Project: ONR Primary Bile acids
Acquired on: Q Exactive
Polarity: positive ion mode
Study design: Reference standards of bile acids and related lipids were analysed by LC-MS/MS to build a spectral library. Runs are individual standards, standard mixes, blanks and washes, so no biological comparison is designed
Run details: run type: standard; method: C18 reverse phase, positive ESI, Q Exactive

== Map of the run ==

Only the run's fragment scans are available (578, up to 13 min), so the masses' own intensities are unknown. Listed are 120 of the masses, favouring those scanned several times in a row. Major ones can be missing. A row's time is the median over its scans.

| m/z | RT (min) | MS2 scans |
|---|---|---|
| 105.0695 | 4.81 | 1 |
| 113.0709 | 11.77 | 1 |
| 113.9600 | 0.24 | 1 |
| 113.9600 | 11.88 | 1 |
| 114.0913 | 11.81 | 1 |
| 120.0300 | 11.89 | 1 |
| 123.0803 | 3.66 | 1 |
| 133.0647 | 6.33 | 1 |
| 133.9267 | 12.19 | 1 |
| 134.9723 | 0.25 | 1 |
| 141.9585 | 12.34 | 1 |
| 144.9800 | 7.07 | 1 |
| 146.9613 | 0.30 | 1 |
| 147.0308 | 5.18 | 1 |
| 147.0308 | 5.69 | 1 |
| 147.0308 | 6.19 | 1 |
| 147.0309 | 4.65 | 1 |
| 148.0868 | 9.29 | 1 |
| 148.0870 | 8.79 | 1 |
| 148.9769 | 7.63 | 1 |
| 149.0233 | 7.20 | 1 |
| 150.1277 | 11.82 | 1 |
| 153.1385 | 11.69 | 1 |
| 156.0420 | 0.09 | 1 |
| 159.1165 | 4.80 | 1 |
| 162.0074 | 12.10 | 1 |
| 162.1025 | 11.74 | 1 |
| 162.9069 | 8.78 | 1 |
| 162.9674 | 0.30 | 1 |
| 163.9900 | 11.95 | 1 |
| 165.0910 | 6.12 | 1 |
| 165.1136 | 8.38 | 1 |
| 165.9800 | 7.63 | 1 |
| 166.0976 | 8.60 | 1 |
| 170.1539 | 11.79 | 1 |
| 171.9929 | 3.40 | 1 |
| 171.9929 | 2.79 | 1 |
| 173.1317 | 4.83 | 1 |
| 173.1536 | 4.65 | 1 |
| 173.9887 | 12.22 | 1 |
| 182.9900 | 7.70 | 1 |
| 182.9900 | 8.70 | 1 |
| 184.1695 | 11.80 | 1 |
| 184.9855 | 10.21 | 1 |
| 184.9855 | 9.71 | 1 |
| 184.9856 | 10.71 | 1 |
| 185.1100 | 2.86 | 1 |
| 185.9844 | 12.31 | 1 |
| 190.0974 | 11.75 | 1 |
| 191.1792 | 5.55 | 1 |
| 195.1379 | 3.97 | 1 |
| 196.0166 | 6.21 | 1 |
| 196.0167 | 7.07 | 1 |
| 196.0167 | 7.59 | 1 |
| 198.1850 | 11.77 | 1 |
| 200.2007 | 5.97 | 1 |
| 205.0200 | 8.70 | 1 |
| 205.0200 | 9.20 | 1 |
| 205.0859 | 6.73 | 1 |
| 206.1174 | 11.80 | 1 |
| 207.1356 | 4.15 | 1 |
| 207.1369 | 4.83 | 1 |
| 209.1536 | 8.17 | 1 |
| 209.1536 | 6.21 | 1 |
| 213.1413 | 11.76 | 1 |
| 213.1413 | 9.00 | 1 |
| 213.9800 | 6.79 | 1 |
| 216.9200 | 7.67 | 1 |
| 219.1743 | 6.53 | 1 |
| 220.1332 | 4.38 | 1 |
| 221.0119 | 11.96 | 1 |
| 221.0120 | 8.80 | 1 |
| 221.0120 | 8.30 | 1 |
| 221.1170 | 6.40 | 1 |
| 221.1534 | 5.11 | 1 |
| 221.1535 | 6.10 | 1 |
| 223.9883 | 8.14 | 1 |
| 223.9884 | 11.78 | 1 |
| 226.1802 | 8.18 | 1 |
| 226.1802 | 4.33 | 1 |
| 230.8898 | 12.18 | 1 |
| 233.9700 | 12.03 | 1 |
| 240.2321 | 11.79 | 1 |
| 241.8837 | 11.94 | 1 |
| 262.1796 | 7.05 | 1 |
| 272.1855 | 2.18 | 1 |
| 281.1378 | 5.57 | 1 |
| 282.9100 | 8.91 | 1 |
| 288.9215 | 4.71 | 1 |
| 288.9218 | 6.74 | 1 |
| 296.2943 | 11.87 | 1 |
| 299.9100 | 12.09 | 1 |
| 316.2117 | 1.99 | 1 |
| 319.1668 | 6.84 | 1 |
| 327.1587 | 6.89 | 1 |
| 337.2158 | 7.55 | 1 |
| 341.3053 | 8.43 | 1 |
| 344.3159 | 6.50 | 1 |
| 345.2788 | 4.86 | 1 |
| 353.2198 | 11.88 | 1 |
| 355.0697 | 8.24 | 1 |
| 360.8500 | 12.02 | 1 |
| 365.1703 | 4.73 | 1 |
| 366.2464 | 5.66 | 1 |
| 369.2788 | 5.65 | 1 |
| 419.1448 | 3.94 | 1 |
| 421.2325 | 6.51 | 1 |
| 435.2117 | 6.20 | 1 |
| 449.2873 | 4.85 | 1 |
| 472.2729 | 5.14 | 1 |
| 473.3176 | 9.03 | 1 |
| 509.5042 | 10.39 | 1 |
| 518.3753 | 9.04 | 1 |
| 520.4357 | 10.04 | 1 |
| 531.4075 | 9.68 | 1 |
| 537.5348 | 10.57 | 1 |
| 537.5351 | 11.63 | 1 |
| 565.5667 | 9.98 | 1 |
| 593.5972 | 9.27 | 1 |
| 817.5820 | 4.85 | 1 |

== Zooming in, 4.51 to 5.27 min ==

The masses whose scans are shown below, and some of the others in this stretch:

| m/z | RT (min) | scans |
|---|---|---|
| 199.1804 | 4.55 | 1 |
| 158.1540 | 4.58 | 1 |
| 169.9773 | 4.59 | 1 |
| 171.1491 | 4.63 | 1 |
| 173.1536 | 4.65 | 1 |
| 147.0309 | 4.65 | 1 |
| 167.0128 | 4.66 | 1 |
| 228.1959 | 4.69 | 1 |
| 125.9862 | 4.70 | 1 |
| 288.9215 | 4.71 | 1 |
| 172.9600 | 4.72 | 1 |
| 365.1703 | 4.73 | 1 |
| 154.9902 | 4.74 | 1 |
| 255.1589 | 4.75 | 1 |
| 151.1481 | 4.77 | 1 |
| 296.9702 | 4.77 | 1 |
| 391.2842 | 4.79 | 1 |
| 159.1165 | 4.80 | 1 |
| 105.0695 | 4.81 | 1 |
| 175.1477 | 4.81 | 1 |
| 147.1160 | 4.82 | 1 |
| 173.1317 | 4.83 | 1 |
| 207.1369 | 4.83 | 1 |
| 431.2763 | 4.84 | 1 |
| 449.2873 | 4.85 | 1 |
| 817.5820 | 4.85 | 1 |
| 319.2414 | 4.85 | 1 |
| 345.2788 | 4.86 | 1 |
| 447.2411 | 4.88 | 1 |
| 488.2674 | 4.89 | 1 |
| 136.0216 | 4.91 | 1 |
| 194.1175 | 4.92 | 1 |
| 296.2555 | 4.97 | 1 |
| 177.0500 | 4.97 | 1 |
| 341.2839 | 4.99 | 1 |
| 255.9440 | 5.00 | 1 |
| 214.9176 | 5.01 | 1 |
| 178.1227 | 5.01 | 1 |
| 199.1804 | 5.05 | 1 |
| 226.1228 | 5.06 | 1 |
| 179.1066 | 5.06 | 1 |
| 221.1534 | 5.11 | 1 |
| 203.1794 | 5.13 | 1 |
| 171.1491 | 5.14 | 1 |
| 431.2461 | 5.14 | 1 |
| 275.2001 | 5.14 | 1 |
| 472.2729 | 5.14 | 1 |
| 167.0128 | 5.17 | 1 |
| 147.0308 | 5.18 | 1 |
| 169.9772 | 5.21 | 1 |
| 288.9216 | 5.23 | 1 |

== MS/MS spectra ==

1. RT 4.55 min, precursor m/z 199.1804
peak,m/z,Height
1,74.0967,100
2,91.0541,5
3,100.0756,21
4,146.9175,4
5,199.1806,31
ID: Ion C11H23N2O+, likely [M+H]+ of C11H22N2O; structure open. Estimated probability 0.93.
Possible structures for C11H22N2O [M+H]+ (probability):
  0.20 3-cyclohexyl-1,1-diethylurea, CCN(CC)C(=O)NC1CCCCC1
  0.80 not listed
Peaks:
  74.0967 C4H12N+
  91.0541 C7H7+
  100.0756 C5H10NO+ (C6H13N lost)
  199.1806 precursor

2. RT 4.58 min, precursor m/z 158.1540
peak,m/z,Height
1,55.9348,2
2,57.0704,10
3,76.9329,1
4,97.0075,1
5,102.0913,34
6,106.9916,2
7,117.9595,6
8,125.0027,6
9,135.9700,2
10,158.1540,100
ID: Ion C9H20NO+, likely [M+H]+ of C9H19NO; structure open. This scan alone may not settle the call. Estimated probability 0.87.
Peaks:
  57.0704 C4H9+
  102.0913 C5H12NO+ (C4H8 lost)
  158.1540 precursor

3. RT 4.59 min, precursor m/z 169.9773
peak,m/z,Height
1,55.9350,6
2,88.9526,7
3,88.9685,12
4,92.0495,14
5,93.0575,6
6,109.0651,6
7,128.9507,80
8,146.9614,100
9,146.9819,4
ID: Likely inorganic or metal-containing ion. Estimated probability 0.80.

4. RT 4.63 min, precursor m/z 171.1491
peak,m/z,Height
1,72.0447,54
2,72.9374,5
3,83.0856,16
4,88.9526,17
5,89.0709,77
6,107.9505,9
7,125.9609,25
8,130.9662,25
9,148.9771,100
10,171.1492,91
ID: Tentative composition C9H19N2O+.

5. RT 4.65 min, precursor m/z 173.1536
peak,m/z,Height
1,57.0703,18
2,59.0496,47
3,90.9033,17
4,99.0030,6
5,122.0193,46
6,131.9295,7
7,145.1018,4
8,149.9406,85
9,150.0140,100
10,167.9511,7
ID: The ion is C10H21O2+. Much of the strong signal is not assigned to this ion.

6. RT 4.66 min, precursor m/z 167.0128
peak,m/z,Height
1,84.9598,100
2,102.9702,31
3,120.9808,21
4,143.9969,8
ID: Likely inorganic or metal-containing ion. Estimated probability 0.80.

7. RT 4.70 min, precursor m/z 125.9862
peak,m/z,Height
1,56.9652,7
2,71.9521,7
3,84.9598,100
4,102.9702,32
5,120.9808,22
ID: Likely calcium adduct ion: CaC3H4NO2+. Estimated probability 0.65.

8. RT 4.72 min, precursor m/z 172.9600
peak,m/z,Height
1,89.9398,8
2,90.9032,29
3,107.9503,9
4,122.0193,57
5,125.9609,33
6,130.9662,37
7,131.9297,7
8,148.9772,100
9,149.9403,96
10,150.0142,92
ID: Likely inorganic or metal-containing ion. Estimated probability 0.80.

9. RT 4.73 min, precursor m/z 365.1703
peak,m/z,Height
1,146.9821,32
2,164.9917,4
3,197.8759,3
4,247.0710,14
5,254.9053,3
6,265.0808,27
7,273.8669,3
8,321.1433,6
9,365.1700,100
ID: Likely bis(2-butoxyethyl) 2-hydroxyethyl phosphate, CCCCOCCOP(=O)(OCCO)OCCOCCCC (C14H31O7P, [M+Na]+). Estimated probability 0.73.
Possible structures for C14H31O7P [M+Na]+ (probability):
  0.73 bis(2-butoxyethyl) 2-hydroxyethyl phosphate, CCCCOCCOP(=O)(OCCO)OCCOCCCC
  0.27 not listed
Peaks:
  146.9821 C2H5NaO4P+
  164.9917 C2H7NaO5P+
  247.0710 C8H17NaO5P+
  265.0808 C8H19NaO6P+
  321.1433 C12H27NaO6P+ (C2H4O lost)
  365.1700 precursor

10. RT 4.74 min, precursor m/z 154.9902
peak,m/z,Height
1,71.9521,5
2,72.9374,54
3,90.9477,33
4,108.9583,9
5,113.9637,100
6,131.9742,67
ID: Likely inorganic or metal-containing ion. Estimated probability 0.80.

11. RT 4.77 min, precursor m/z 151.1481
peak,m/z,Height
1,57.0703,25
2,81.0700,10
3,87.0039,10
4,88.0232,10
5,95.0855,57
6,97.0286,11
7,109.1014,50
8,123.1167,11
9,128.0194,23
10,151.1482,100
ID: Tentative composition C11H19+. This spectrum alone may not be enough to confirm it. Estimated probability 0.84.
Peaks:
  57.0703 C4H9+ (C7H10 lost)
  81.0700 C6H9+ (C5H10 lost)
  95.0855 C7H11+ (C4H8 lost)
  109.1014 C8H13+ (C3H6 lost)
  123.1167 C9H15+ (C2H4 lost)
  151.1482 precursor

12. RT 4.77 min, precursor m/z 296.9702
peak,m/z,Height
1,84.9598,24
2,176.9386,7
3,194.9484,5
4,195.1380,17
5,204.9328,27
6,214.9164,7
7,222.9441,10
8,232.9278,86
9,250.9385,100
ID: Likely inorganic or metal-containing ion. Estimated probability 0.80.

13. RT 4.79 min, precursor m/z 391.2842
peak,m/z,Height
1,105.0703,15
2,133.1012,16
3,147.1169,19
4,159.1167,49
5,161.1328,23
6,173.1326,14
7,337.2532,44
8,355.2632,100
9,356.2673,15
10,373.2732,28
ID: The ion is C24H39O4+. Estimated probability 1.00.
Peaks:
  105.0703 C8H9+
  133.1012 C10H13+
  147.1169 C11H15+
  159.1167 C12H15+
  161.1328 C12H17+
  173.1326 C13H17+
  337.2532 C24H33O+ (3 H2O lost)
  355.2632 C24H35O2+ (2 H2O lost)
  373.2732 C24H37O3+ (H2O lost)

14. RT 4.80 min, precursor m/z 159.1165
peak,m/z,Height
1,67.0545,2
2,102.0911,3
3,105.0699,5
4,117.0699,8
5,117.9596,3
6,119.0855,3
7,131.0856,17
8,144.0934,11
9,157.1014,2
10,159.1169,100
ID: The ion is C12H15+. May be an in-source fragment. Estimated probability 1.00.
Peaks:
  67.0545 C5H7+ (C7H8 lost)
  105.0699 C8H9+ (C4H6 lost)
  117.0699 C9H9+ (C3H6 lost)
  119.0855 C9H11+ (C3H4 lost)
  131.0856 C10H11+ (C2H4 lost)
  144.0934 C11H12+•
  159.1169 precursor

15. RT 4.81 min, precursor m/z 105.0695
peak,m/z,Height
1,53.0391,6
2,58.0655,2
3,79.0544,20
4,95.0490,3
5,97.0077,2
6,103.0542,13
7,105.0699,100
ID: The ion is C8H9+. Estimated probability 1.00.
Peaks:
  53.0391 C4H5+ (C4H4 lost)
  79.0544 C6H7+ (C2H2 lost)
  105.0699 precursor

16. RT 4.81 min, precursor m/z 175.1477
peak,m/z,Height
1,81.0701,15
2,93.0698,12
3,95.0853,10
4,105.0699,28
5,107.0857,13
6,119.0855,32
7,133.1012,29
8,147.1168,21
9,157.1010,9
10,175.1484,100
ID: The ion is C13H19+. Estimated probability 1.00.
Possible structures for C13H20O [M+H-H2O]+ (probability):
  0.12 2,5,5-trimethyl-1,3,6,7-tetrahydronaphthalen-2-ol, CC1(O)CC=C2C(=CCCC2(C)C)C1
  0.03 CC1=CC2=CC(O)CC(C)(C)C2CC1 (in silico)
  0.85 not listed
Peaks:
  81.0701 C6H9+ (C7H10 lost)
  93.0698 C7H9+ (C6H10 lost)
  95.0853 C7H11+ (C6H8 lost)
  105.0699 C8H9+ (C5H10 lost)
  107.0857 C8H11+ (C5H8 lost)
  119.0855 C9H11+ (C4H8 lost)
  133.1012 C10H13+ (C3H6 lost)
  147.1168 C11H15+ (C2H4 lost)
  175.1484 precursor

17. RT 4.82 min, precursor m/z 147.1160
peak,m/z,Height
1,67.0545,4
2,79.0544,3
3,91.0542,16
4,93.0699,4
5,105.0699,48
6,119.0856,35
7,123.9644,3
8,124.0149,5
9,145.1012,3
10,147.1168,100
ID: The ion is C11H15+. Estimated probability 1.00.
Peaks:
  67.0545 C5H7+ (C6H8 lost)
  79.0544 C6H7+ (C5H8 lost)
  91.0542 C7H7+ (C4H8 lost)
  93.0699 C7H9+ (C4H6 lost)
  105.0699 C8H9+ (C3H6 lost)
  119.0856 C9H11+ (C2H4 lost)
  147.1168 precursor

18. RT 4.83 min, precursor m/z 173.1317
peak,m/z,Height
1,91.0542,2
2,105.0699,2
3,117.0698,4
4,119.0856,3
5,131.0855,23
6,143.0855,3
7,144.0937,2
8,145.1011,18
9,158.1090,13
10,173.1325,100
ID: The ion is C13H17+. Estimated probability 1.00.
Peaks:
  91.0542 C7H7+ (C6H10 lost)
  105.0699 C8H9+ (C5H8 lost)
  117.0698 C9H9+ (C4H8 lost)
  119.0856 C9H11+ (C4H6 lost)
  131.0855 C10H11+ (C3H6 lost)
  143.0855 C11H11+ (C2H6 lost)
  145.1011 C11H13+ (C2H4 lost)
  158.1090 C12H14+•
  173.1325 precursor

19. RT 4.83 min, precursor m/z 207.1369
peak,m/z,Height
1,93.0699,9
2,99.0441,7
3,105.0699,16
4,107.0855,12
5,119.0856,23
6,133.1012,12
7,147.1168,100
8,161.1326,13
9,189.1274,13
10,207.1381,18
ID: The ion is C13H19O2+. Estimated probability 1.00.
Peaks:
  93.0699 C7H9+
  99.0441 C5H7O2+
  105.0699 C8H9+
  107.0855 C8H11+
  119.0856 C9H11+ (C4H8O2 lost)
  133.1012 C10H13+ (C3H6O2 lost)
  147.1168 C11H15+ (C2H4O2 lost)
  161.1326 C12H17+ (CH2O2 lost)
  189.1274 C13H17O+ (H2O lost)
  207.1381 precursor

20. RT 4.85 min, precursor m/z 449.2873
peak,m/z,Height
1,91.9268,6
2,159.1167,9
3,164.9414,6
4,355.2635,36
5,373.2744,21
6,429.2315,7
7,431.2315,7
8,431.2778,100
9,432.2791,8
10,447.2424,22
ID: Tentative composition C24H42NaO6+. Estimated probability 0.74.
Peaks:
  159.1167 C12H15+
  355.2635 C24H35O2+
  373.2744 C24H37O3+
  431.2778 C24H40NaO5+ (H2O lost)

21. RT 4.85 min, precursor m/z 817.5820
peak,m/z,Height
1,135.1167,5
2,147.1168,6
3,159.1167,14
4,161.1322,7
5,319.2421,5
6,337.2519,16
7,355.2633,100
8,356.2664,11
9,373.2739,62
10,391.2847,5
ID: The ion is C48H81O10+. Estimated probability 1.00.
Peaks:
  135.1167 C10H15+
  147.1168 C11H15+
  159.1167 C12H15+
  161.1322 C12H17+
  319.2421 C24H31+
  337.2519 C24H33O+
  355.2633 C24H35O2+
  373.2739 C24H37O3+
  391.2847 C24H39O4+

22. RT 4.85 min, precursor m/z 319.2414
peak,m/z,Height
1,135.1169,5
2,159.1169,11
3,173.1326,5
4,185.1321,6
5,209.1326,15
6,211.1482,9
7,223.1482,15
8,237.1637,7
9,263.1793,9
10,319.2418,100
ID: Tentative composition C24H31+. Estimated probability 0.77.
Peaks:
  135.1169 C10H15+
  159.1169 C12H15+
  173.1326 C13H17+
  185.1321 C14H17+
  209.1326 C16H17+
  211.1482 C16H19+
  223.1482 C17H19+ (C7H12 lost)
  237.1637 C18H21+ (C6H10 lost)
  263.1793 C20H23+ (C4H8 lost)
  319.2418 precursor

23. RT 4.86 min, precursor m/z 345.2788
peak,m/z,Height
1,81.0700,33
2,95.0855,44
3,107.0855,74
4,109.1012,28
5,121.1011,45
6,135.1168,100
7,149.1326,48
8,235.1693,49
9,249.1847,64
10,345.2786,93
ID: The ion is C23H37O2+. Estimated probability 0.99.
Possible structures (probability):
  0.13 CC(CCC(=O)O)C1CCC2C1CCC1C2CCC2CC(O)CCC21C as [M+H-H2O]+
  0.09 CC(CCC(=O)O)C1CCC2C3CCC4CC(O)CCC4C3CCC12C as [M+H-H2O]+
  0.03 Cardanolide, CC12CCCCC1CCC1C2CCC2(C)C(C3COC(=O)C3)CCC12 as [M+H]+
  0.75 not listed
Peaks:
  81.0700 C6H9+
  95.0855 C7H11+
  107.0855 C8H11+
  109.1012 C8H13+
  121.1011 C9H13+
  135.1168 C10H15+
  149.1326 C11H17+
  235.1693 C15H23O2+
  249.1847 C16H25O2+ (C7H12 lost)
  345.2786 precursor

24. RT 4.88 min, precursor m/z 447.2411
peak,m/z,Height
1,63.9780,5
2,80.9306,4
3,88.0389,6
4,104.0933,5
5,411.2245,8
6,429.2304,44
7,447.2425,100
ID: Neutral losses: H2O to 429.2304.

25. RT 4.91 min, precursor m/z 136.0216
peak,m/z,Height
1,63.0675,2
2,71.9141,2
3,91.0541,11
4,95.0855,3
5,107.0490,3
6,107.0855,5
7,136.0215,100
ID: Tentative composition C7H6NS+.

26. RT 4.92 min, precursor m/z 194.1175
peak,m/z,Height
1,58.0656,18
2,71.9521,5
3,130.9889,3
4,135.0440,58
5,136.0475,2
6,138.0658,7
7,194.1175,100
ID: Ion C11H16NO2+, likely [M]+ of C11H16NO2; structure open. This scan alone may not settle the call. Estimated probability 0.76.
Possible structures for C11H16NO2 [M]+ (probability):
  0.43 (4-carboxyphenyl)methyl-trimethylazanium, C[N+](C)(C)Cc1ccc(C(=O)O)cc1
  0.03 (3-carboxyphenyl)methyl-trimethylazanium, C[N+](C)(C)Cc1cccc(C(=O)O)c1
  0.54 not listed
Peaks:
  58.0656 C3H8N+
  135.0440 C8H7O2+ (C3H9N lost)
  194.1175 precursor

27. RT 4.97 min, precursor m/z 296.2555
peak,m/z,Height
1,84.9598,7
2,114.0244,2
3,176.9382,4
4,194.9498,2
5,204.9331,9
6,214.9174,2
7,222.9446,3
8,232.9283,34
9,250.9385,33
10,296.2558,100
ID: Likely inorganic or metal-containing ion. Estimated probability 0.80.

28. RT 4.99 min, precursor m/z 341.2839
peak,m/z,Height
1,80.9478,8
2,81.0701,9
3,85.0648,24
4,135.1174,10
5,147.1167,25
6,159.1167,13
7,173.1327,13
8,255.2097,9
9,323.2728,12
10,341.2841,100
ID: The ion is C24H37O+. Estimated probability 0.99. Likely class: Steroids and steroid derivatives.
Possible structures (probability):
  0.18 C=CC=C(C)C1CCC2C3CC=C4CC(O)CCC4(C)C3CCC12C as [M+H]+
  0.08 CC(CCC=O)C1CCC2C3CC=C4CC(O)CCC4(C)C3CCC12C as [M+H-H2O]+
  0.08 CC(=O)CCCC1CCC2C3CC=C4CC(O)CCC4(C)C3CCC12C as [M+H-H2O]+
  0.04 CC(CCC=O)C1CCC2C3CC(O)C4CC(O)CCC4(C)C3CCC12C as [M+H-2H2O]+
  0.62 not listed
Peaks:
  81.0701 C6H9+
  85.0648 C5H9O+
  135.1174 C10H15+
  147.1167 C11H15+
  159.1167 C12H15+
  173.1327 C13H17+
  255.2097 C19H27+ (C5H10O lost)
  323.2728 C24H35+ (H2O lost)
  341.2841 precursor

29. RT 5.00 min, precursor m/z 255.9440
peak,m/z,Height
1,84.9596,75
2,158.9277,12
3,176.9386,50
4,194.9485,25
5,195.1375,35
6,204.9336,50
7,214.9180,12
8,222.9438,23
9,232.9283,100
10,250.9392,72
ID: Likely inorganic or metal-containing ion. Estimated probability 0.80.

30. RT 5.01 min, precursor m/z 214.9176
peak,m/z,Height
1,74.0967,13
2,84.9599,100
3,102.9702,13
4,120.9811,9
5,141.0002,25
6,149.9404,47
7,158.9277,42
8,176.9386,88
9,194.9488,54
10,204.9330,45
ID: Likely inorganic or metal-containing ion. Estimated probability 0.80.

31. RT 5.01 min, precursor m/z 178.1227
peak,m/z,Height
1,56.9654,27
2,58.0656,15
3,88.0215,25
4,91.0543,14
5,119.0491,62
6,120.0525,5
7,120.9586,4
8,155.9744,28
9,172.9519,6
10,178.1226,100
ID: The ion is C11H16NO+. Estimated probability 1.00.
Possible structures for C11H16NO [M]+ (probability):
  0.23 trimethyl(phenacyl)azanium, C[N+](C)(C)CC(=O)c1ccccc1
  0.18 (3-formylphenyl)methyl-trimethylazanium, C[N+](C)(C)Cc1cccc(C=O)c1
  0.17 (2-formylphenyl)methyl-trimethylazanium, C[N+](C)(C)Cc1ccccc1C=O
  0.04 (4-formylphenyl)methyl-trimethylazanium, C[N+](C)(C)Cc1ccc(C=O)cc1
  0.38 not listed
Peaks:
  58.0656 C3H8N+
  91.0543 C7H7+ (C4H9NO lost)
  119.0491 C8H7O+ (C3H9N lost)
  178.1226 precursor

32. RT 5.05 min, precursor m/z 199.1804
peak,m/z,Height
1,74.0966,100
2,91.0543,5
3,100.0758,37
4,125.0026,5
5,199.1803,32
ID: Ion C11H23N2O+, likely [M+H]+ of C11H22N2O; structure open. Estimated probability 0.95.
Possible structures for C11H22N2O [M+H]+ (probability):
  0.20 3-cyclohexyl-1,1-diethylurea, CCN(CC)C(=O)NC1CCCCC1
  0.80 not listed
Peaks:
  74.0966 C4H12N+
  91.0543 C7H7+
  100.0758 C5H10NO+ (C6H13N lost)
  199.1803 precursor

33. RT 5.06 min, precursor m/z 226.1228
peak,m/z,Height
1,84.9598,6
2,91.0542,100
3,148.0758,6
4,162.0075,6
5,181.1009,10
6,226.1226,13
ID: The ion is C15H16NO+. Estimated probability 1.00.
Peaks:
  91.0542 C7H7+
  148.0758 C9H10NO+ (C6H6 lost)
  181.1009 C14H13+ (CH3NO lost)
  226.1226 precursor

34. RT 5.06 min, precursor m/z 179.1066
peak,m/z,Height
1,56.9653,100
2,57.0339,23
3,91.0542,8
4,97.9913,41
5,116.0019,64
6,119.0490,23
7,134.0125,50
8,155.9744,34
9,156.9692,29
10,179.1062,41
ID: Tentative composition C11H15O2+. This scan alone may not settle the call. Much of the strong signal is not assigned to this ion.

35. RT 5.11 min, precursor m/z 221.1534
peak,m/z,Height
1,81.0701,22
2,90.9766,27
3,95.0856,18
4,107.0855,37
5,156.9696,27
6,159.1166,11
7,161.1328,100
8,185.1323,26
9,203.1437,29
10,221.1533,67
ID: The ion is C14H21O2+. Estimated probability 1.00.
Peaks:
  81.0701 C6H9+
  95.0856 C7H11+
  107.0855 C8H11+
  159.1166 C12H15+ (C2H6O2 lost)
  161.1328 C12H17+ (C2H4O2 lost)
  185.1323 C14H17+ (2 H2O lost)
  203.1437 C14H19O+ (H2O lost)
  221.1533 precursor

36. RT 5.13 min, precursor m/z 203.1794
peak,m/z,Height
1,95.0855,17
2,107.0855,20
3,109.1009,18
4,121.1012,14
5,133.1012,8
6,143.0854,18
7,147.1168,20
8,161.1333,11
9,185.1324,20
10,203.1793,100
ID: The ion is C15H23+. Estimated probability 1.00.
Peaks:
  95.0855 C7H11+
  107.0855 C8H11+ (C7H12 lost)
  109.1009 C8H13+ (C7H10 lost)
  121.1012 C9H13+ (C6H10 lost)
  133.1012 C10H13+ (C5H10 lost)
  147.1168 C11H15+ (C4H8 lost)
  161.1333 C12H17+ (C3H6 lost)
  203.1793 precursor

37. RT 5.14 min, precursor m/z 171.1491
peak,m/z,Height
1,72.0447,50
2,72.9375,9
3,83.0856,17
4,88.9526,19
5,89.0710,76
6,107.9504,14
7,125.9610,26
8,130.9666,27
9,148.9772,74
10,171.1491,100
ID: [M+H]+ of C9H18N2O; best candidate, uncertain: 3-Cyclohexyl-1,1-dimethylurea, CN(C)C(=O)NC1CCCCC1.

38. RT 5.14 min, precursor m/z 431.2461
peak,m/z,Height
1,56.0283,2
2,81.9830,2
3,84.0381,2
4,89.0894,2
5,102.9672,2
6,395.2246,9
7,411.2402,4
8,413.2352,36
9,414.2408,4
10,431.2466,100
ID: Neutral losses: H2O to 413.2352, HF to 411.2402, 2 H2O to 395.2246.

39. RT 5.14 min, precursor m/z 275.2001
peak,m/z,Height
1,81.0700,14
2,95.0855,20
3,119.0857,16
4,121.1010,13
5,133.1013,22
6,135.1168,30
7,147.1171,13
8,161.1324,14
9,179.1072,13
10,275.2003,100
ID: The ion is C18H27O2+. Estimated probability 1.00.
Peaks:
  81.0700 C6H9+
  95.0855 C7H11+
  119.0857 C9H11+
  121.1010 C9H13+
  133.1013 C10H13+
  135.1168 C10H15+
  147.1171 C11H15+
  161.1324 C12H17+
  179.1072 C11H15O2+ (C7H12 lost)
  275.2003 precursor

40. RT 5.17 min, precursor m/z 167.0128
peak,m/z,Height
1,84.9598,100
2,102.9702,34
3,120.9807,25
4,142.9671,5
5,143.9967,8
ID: Likely inorganic or metal-containing ion. Estimated probability 0.80.

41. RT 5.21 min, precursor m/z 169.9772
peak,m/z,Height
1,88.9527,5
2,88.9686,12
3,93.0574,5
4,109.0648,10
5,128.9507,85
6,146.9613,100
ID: Likely inorganic or metal-containing ion. Estimated probability 0.80.

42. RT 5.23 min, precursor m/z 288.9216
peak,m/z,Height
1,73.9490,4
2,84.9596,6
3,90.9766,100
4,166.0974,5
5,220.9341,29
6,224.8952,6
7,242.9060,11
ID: Likely inorganic or metal-containing ion. This scan alone may not settle the call. Estimated probability 0.78.

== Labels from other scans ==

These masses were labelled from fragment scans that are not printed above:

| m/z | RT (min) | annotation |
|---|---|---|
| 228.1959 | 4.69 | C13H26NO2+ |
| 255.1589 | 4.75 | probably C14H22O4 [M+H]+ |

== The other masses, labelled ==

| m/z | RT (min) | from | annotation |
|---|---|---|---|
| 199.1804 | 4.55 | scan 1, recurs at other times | probably C11H22N2O [M+H]+ (perhaps background, or a peak's tail) |
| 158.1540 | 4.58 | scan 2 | probably C9H19NO [M+H]+ |
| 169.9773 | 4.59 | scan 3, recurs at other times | probably an inorganic or metal-containing ion (perhaps background, or a peak's tail) |
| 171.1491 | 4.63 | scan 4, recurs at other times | tentatively C9H19N2O+ (perhaps background, or a peak's tail) |
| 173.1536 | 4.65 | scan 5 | probably C10H21O2+ (the spectrum may be mixed) |
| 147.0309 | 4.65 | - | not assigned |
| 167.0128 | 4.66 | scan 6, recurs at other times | probably an inorganic or metal-containing ion (perhaps background, or a peak's tail) |
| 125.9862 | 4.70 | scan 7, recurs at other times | probably a calcium adduct ion (perhaps background, or a peak's tail) |
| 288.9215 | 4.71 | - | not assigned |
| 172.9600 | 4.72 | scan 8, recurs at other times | probably an inorganic or metal-containing ion (perhaps background, or a peak's tail) |
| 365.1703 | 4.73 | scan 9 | likely bis(2-butoxyethyl) 2-hydroxyethyl phosphate, C14H31O7P [M+Na]+, usually a lab contaminant |
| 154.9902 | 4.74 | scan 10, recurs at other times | probably an inorganic or metal-containing ion (perhaps background, or a peak's tail) |
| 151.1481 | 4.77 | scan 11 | tentatively C11H19+ |
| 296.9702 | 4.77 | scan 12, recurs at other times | probably an inorganic or metal-containing ion (perhaps background, or a peak's tail) |
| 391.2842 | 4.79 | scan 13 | C24H39O4+ |
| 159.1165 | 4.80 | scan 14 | C12H15+ |
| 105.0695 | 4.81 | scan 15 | C8H9+ |
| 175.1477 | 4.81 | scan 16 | C13H19+ |
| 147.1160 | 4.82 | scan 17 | C11H15+ |
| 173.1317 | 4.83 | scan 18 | C13H17+ |
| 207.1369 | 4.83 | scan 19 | C13H19O2+ |
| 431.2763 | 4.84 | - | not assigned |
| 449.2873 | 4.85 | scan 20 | tentatively C24H42NaO6+ |
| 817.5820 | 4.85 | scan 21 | C48H81O10+ |
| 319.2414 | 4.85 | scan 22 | tentatively C24H31+ |
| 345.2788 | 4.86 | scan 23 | C23H37O2+ |
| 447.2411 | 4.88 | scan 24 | not assigned |
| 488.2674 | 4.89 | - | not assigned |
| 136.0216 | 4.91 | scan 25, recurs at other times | tentatively C7H6NS+ (perhaps background, or a peak's tail) |
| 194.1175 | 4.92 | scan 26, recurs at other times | probably C11H16NO2 [M]+ (perhaps background, or a peak's tail) |
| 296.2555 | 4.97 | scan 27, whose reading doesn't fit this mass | not assigned |
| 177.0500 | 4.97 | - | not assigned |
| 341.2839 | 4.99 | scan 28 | C24H37O+ |
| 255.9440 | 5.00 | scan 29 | probably an inorganic or metal-containing ion |
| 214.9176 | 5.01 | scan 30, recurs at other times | probably an inorganic or metal-containing ion (perhaps background, or a peak's tail) |
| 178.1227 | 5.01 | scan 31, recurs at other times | C11H16NO+ (perhaps background, or a peak's tail) |
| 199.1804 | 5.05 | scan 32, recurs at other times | probably C11H22N2O [M+H]+ (perhaps background, or a peak's tail) |
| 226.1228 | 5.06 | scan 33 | C15H16NO+ |
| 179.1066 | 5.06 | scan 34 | tentatively C11H15O2+ (the spectrum may be mixed) |
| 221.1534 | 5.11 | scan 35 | C14H21O2+ |
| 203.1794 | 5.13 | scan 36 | C15H23+ |
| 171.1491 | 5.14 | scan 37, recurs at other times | tentatively 3-Cyclohexyl-1,1-dimethylurea, C9H18N2O [M+H]+ (perhaps background, or a peak's tail) |
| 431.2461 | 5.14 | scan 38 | not assigned |
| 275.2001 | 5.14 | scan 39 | C18H27O2+ |
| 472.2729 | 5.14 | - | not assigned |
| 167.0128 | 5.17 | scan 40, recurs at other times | probably an inorganic or metal-containing ion (perhaps background, or a peak's tail) |
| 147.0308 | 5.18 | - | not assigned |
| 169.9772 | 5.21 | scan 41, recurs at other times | probably an inorganic or metal-containing ion (perhaps background, or a peak's tail) |
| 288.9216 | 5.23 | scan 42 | probably an inorganic or metal-containing ion |